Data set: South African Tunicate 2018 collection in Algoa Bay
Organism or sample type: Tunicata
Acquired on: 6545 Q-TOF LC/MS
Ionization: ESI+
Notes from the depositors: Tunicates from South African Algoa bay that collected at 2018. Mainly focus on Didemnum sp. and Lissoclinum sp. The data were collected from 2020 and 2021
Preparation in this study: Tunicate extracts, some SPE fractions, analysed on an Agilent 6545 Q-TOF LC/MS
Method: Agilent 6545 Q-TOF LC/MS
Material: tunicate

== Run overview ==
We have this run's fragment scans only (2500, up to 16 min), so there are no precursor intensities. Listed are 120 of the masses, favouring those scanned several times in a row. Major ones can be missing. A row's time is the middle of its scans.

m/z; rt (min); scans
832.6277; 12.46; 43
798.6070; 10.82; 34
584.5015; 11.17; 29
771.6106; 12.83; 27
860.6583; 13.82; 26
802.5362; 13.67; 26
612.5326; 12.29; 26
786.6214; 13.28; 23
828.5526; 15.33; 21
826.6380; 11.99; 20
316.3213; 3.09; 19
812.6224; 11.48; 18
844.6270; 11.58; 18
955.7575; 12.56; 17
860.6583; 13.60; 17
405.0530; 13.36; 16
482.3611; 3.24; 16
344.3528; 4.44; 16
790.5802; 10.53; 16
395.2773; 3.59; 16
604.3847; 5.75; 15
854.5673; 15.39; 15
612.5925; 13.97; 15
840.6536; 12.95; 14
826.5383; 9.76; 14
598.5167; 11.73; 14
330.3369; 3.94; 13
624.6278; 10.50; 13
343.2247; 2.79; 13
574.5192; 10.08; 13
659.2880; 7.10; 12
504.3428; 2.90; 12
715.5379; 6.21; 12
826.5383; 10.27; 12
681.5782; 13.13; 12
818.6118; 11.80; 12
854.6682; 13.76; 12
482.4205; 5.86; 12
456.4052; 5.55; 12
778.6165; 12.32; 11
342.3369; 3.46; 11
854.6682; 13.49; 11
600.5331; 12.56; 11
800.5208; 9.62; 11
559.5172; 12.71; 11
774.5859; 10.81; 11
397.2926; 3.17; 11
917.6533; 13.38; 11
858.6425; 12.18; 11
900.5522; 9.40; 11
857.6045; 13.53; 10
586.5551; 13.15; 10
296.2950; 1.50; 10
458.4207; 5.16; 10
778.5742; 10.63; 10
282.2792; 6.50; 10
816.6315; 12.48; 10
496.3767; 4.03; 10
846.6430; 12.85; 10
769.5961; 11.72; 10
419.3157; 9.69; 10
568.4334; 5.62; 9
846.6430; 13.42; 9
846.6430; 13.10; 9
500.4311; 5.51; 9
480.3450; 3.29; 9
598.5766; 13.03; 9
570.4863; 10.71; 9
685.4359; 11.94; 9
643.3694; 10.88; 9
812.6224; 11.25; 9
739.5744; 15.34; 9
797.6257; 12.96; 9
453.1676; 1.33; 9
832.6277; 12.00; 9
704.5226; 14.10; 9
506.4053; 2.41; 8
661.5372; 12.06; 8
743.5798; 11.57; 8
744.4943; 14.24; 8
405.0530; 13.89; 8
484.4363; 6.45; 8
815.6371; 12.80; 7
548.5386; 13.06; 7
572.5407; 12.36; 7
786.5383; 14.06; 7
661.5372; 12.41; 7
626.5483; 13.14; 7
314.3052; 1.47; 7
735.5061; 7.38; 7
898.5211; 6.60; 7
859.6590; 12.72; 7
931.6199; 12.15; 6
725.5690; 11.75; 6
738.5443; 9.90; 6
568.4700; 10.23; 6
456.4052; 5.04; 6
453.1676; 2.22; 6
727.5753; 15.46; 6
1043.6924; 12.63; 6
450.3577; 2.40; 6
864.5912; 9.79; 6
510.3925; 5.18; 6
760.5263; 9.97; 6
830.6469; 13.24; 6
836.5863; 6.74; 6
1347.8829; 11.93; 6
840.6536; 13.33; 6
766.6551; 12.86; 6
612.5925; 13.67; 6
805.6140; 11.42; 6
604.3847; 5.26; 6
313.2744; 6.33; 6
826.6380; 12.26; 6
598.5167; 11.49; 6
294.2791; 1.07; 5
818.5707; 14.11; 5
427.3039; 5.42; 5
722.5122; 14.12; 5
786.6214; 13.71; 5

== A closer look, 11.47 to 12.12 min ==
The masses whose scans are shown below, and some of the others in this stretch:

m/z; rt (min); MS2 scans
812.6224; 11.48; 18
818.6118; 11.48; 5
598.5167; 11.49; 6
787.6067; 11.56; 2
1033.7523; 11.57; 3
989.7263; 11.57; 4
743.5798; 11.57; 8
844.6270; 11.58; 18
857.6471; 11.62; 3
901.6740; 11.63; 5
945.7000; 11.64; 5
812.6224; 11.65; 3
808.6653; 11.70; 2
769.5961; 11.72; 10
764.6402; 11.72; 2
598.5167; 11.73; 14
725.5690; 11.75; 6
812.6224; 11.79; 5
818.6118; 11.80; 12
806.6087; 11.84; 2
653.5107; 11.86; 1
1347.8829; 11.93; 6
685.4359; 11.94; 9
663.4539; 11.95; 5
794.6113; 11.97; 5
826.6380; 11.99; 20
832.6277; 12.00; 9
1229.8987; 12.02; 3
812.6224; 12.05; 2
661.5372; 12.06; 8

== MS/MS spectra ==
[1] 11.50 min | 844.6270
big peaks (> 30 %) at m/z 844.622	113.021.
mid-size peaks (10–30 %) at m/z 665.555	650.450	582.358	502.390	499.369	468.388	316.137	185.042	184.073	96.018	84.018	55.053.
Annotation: Unassigned.

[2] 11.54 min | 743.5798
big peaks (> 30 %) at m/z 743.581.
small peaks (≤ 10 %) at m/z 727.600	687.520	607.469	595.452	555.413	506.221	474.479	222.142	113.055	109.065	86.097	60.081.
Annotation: Precursor loses C4H8 to 687.520. By mass alone: 109.065 C7H9O+, 86.097 C5H12N+, 60.081 C3H10N+. Often a marker: 86.097 (leucine or isoleucine immonium); isomers are possible.

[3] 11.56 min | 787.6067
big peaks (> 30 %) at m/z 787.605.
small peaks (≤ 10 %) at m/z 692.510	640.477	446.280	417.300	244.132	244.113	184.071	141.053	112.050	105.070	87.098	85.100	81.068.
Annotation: By mass alone: 112.050 C4H6N3O+, 105.070 C8H9+.

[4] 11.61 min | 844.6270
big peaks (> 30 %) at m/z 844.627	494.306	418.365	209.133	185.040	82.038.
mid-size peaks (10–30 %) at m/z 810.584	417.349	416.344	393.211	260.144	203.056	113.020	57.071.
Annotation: By mass alone: 57.071 C4H9+.

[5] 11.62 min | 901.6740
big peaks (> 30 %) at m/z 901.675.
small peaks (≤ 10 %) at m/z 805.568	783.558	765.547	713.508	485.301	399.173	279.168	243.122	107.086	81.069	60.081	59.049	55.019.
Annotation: By mass alone: 107.086 C8H11+, 81.069 C6H9+, 60.081 C3H10N+, 59.049 C3H7O+.

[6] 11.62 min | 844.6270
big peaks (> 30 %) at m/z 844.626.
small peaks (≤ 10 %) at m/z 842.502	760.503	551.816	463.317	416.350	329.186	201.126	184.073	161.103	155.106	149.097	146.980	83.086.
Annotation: By mass alone: 149.097 C10H13O+, 83.086 C6H11+.

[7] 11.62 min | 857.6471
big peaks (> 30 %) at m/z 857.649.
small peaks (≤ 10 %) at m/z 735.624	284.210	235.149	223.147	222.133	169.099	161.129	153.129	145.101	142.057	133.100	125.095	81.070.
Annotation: By mass alone: 145.101 C11H13+, 81.070 C6H9+.

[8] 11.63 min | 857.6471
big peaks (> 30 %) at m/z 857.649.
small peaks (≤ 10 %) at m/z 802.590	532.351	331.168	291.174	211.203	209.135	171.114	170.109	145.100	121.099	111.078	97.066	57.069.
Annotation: By mass alone: 145.100 C11H13+, 57.069 C4H9+.

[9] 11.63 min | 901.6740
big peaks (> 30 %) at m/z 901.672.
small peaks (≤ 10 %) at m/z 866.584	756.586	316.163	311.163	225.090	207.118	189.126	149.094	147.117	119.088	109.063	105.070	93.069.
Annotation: By mass alone: 147.117 C11H15+, 105.070 C8H9+, 93.069 C7H9+.

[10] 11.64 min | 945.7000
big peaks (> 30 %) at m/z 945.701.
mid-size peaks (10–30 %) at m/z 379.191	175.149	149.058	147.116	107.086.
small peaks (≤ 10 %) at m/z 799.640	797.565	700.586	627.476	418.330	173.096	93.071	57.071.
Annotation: Precursor loses C6H10O4 to 799.640. By mass alone: 147.116 C11H15+, 107.086 C8H11+, 57.071 C4H9+.

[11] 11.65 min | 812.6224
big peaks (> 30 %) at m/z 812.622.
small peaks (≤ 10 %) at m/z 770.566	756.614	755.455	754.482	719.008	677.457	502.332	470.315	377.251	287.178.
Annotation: Ion formula probably C44H87NNaO10+. This scan alone may not settle the call.

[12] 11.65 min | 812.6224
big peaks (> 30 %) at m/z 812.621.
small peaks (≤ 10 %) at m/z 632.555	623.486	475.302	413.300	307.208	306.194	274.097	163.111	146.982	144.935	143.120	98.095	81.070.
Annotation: Ion formula probably C44H87NNaO10+. This scan alone may not settle the call.

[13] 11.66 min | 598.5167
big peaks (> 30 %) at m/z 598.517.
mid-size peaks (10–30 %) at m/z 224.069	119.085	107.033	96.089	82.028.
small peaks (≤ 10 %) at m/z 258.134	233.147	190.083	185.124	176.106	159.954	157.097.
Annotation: Ion formula probably C37H69NNaO3+. Another ion of the same compound would help confirm this.

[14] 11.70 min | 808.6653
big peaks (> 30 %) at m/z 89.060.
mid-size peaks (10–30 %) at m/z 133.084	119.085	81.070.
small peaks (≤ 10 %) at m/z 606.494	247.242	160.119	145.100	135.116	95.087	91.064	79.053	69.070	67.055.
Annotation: By mass alone: 135.116 C10H15+, 119.085 C9H11+, 89.060 C4H9O2+, 81.070 C6H9+, 67.055 C5H7+. Often a marker: 89.060 (polyethylene glycol unit); isomers are possible.

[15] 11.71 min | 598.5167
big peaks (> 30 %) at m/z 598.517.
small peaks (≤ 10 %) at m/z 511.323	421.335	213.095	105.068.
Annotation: Ion formula probably C37H69NNaO3+. Another ion of the same compound would help confirm this.

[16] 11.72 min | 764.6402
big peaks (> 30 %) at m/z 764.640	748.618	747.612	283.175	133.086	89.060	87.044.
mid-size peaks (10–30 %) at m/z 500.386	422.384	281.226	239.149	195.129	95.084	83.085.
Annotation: Precursor loses NH3 to 747.612. By mass alone: 89.060 C4H9O2+, 87.044 C4H7O2+, 83.085 C6H11+. Often a marker: 89.060 (polyethylene glycol unit); isomers are possible.

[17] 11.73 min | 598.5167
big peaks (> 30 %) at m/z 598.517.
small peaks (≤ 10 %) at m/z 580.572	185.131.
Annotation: Ion formula probably C37H69NNaO3+. Another ion of the same compound would help confirm this.

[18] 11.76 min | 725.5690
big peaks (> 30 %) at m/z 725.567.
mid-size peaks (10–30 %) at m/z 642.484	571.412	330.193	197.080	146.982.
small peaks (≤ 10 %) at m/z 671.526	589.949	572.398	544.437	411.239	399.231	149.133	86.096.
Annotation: By mass alone: 149.133 C11H17+, 86.096 C5H12N+.

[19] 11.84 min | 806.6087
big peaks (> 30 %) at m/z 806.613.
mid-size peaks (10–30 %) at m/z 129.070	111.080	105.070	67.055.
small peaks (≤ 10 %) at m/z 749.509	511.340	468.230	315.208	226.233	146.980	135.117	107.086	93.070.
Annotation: By mass alone: 135.117 C10H15+, 129.070 C10H9+, 107.086 C8H11+, 105.070 C8H9+, 93.070 C7H9+, 67.055 C5H7+.

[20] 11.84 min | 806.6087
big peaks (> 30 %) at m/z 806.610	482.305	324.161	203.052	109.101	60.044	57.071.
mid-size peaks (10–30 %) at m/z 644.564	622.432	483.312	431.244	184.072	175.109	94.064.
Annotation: Precursor ion composition C47H85NO7P+; no structure assigned.
Peak assignments:
- 57.071 C4H9+
- 60.044 C2H6NO+
- 94.064 C6H8N+
- 109.101 C8H13+
- 324.161 C20H22NO3+
- 482.305 C26H45NO5P+
- 483.312 C26H46NO5P+•
- 622.432 C36H63O6P+•
- 806.610 C47H85NO7P+ (precursor)

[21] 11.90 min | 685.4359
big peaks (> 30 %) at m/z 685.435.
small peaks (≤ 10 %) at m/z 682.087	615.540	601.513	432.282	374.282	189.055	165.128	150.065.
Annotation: Ion formula C42H63NaO4P+; adduct and structure open. Another ion of the same compound would help confirm this.

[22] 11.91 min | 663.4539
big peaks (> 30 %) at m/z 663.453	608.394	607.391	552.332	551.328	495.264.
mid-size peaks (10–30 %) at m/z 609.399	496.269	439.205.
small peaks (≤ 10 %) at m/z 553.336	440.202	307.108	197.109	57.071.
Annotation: Tris(2,4-di-tert-butylphenyl)phosphate, C42H63O4P, [M+H]+, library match (level 2). SMILES C(C)(C)(C)c1ccc(OP(=O)(Oc2ccc(C(C)(C)C)cc2C(C)(C)C)Oc2ccc(C(C)(C)C)cc2C(C)(C)C)c(C(C)(C)C)c1. Compound class: Organic acids and derivatives > Organic phosphoric acids and derivatives.
Peak assignments:
- 439.205 C26H32O4P+
- 495.264 C30H40O4P+ (loss of C12H24)
- 551.328 C34H48O4P+ (loss of C8H16)
- 607.391 C38H56O4P+ (loss of C4H8)
- 663.453 C42H64O4P+ (precursor)

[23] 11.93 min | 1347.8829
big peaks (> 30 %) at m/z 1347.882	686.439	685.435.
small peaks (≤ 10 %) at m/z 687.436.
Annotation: Comes out with scan 22, and the two masses fit one molecule, C42H63O4P, as [M+H]+ there and [2M+Na]+ here. So this ion is probably C84H126NaO8P2+.

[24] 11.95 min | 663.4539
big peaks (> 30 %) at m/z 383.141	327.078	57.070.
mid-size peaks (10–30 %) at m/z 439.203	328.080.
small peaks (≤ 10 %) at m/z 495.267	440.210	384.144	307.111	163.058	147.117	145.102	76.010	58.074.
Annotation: Likely formula C42H63O4P ([M+H]+, ion C42H64O4P+).
Peak assignments:
- 57.070 C4H9+
- 145.102 C11H13+
- 147.117 C11H15+
- 307.111 C23H15O+
- 383.141 C22H24O4P+
- 439.203 C26H32O4P+
- 495.267 C30H40O4P+ (loss of C12H24)
Structure candidates for C42H63O4P [M+H]+, most likely first:
- 0.46 Tris(2,4-di-tert-butylphenyl)phosphate, CC(C)(C)c1ccc(OP(=O)(Oc2ccc(C(C)(C)C)cc2C(C)(C)C)Oc2ccc(C(C)(C)C)cc2C(C)(C)C)c(C(C)(C)C)c1
- 0.05 tris[2-(2,4,4-trimethylpentan-2-yl)phenyl] phosphate, CC(C)(C)CC(C)(C)c1ccccc1OP(=O)(Oc1ccccc1C(C)(C)CC(C)(C)C)Oc1ccccc1C(C)(C)CC(C)(C)C
- 0.49 not listed

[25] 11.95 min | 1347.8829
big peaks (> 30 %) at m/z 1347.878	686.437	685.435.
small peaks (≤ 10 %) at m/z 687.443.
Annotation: Elutes with scan 22, and the two masses fit one molecule, C42H63O4P, as [M+H]+ there and [2M+Na]+ here. So this ion is probably C84H126NaO8P2+.

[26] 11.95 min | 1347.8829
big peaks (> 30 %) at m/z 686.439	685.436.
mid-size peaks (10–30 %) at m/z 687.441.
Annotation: Appears at about the same time as scan 22, and together they fit one molecule, C42H63O4P, as [M+H]+ there and [2M+Na]+ here. So this ion is probably C84H126NaO8P2+.

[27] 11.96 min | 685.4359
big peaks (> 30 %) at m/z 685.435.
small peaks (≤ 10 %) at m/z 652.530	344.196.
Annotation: Comes out with scan 22, and the two masses fit one molecule, C42H63O4P, as [M+H]+ there and [M+Na]+ here. The ion is then C42H63NaO4P+.

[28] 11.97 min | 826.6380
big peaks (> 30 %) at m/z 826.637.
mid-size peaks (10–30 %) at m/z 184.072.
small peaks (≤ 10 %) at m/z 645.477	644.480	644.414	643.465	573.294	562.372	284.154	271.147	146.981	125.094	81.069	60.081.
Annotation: By mass alone: 81.069 C6H9+, 60.081 C3H10N+.

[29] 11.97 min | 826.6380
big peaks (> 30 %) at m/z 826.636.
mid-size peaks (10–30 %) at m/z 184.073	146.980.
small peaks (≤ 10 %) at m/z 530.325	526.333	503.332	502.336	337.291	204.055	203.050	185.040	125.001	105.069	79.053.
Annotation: No confident match or formula.

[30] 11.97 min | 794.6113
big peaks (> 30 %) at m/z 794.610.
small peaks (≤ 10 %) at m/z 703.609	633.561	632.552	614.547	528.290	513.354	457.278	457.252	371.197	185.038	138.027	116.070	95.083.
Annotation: Precursor loses C6H12O6 to 614.547. By mass alone: 116.070 C5H10NO2+.

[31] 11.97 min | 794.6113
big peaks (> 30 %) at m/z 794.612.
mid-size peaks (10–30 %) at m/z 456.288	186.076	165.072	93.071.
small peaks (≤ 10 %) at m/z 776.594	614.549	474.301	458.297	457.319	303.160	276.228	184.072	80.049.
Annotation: Precursor loses C6H12O6 to 614.549. By mass alone: 80.049 C5H6N+.

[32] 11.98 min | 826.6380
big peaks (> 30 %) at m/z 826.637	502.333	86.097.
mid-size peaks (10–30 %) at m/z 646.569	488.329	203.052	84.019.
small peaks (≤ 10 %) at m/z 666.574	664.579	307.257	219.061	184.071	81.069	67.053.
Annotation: Tentatively the lipid HexCer 39:0;O4 (C45H89NO10, [M+Na]+).
Peak assignments:
- 86.097 C5H12N+
- 203.052 C6H12NaO6+
- 502.333 C24H49NNaO8+
- 826.637 C45H89NNaO10+ (precursor)

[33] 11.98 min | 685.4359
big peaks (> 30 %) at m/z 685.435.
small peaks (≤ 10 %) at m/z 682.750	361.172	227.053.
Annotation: Elutes with scan 22, and together they fit one molecule, C42H63O4P, as [M+H]+ there and [M+Na]+ here. So this ion is probably C42H63NaO4P+.

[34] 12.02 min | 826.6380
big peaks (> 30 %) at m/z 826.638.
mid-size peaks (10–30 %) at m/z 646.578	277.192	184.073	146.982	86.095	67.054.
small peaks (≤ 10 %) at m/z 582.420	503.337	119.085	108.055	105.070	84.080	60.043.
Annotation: By mass alone: 119.085 C9H11+, 108.055 C5H6N3+, 105.070 C8H9+, 84.080 C5H10N+, 67.054 C5H7+, 60.043 C2H6NO+. Often a marker: 84.080 (lysine or pipecolate immonium); isomers are possible.

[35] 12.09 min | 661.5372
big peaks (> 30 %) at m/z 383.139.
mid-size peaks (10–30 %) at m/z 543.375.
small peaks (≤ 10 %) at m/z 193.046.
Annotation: Ion formula probably C39H74NaO6+. This scan alone may not settle the call. Some main peaks are unassigned, so the spectrum may be mixed.

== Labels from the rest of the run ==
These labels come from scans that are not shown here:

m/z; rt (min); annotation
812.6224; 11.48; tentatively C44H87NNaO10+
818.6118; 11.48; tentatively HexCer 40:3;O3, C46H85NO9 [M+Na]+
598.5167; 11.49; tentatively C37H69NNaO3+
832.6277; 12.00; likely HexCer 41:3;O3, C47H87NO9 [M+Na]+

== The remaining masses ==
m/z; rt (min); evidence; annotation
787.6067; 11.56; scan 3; unknown
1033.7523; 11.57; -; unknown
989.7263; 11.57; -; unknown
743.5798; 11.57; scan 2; unknown
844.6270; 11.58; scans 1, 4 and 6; unknown
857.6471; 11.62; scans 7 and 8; unknown
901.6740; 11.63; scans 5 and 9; unknown
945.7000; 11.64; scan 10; unknown
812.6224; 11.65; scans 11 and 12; tentatively C44H87NNaO10+
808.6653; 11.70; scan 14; unknown
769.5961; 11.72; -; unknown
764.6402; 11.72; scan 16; unknown
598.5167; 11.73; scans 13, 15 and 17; tentatively C37H69NNaO3+
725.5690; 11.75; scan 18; unknown
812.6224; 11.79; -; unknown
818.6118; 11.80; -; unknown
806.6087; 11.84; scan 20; C47H85NO7P+
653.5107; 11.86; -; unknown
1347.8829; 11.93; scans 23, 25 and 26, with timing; probably [2M+Na]+ of the molecule that gives 663.4539 (putatively Tris(2,4-di-tert-butylphenyl)phosphate), usually a lab contaminant
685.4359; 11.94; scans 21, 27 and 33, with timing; probably [M+Na]+ of the molecule that gives 663.4539 (putatively Tris(2,4-di-tert-butylphenyl)phosphate), usually a lab contaminant
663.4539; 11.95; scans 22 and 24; putatively Tris(2,4-di-tert-butylphenyl)phosphate, C42H63O4P [M+H]+, usually a lab contaminant
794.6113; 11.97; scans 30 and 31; unknown
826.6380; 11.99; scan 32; tentatively HexCer 39:0;O4, C45H89NO10 [M+Na]+
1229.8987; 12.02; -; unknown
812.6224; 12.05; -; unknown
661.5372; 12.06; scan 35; tentatively C39H74NaO6+ (the spectrum may be mixed)

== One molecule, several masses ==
- At 11.95 min, 3 masses probably come from one molecule, putatively Tris(2,4-di-tert-butylphenyl)phosphate (C42H63O4P), usually a lab contaminant: 663.4539 [M+H]+, 685.4359 [M+Na]+ and 1347.8829 [2M+Na]+.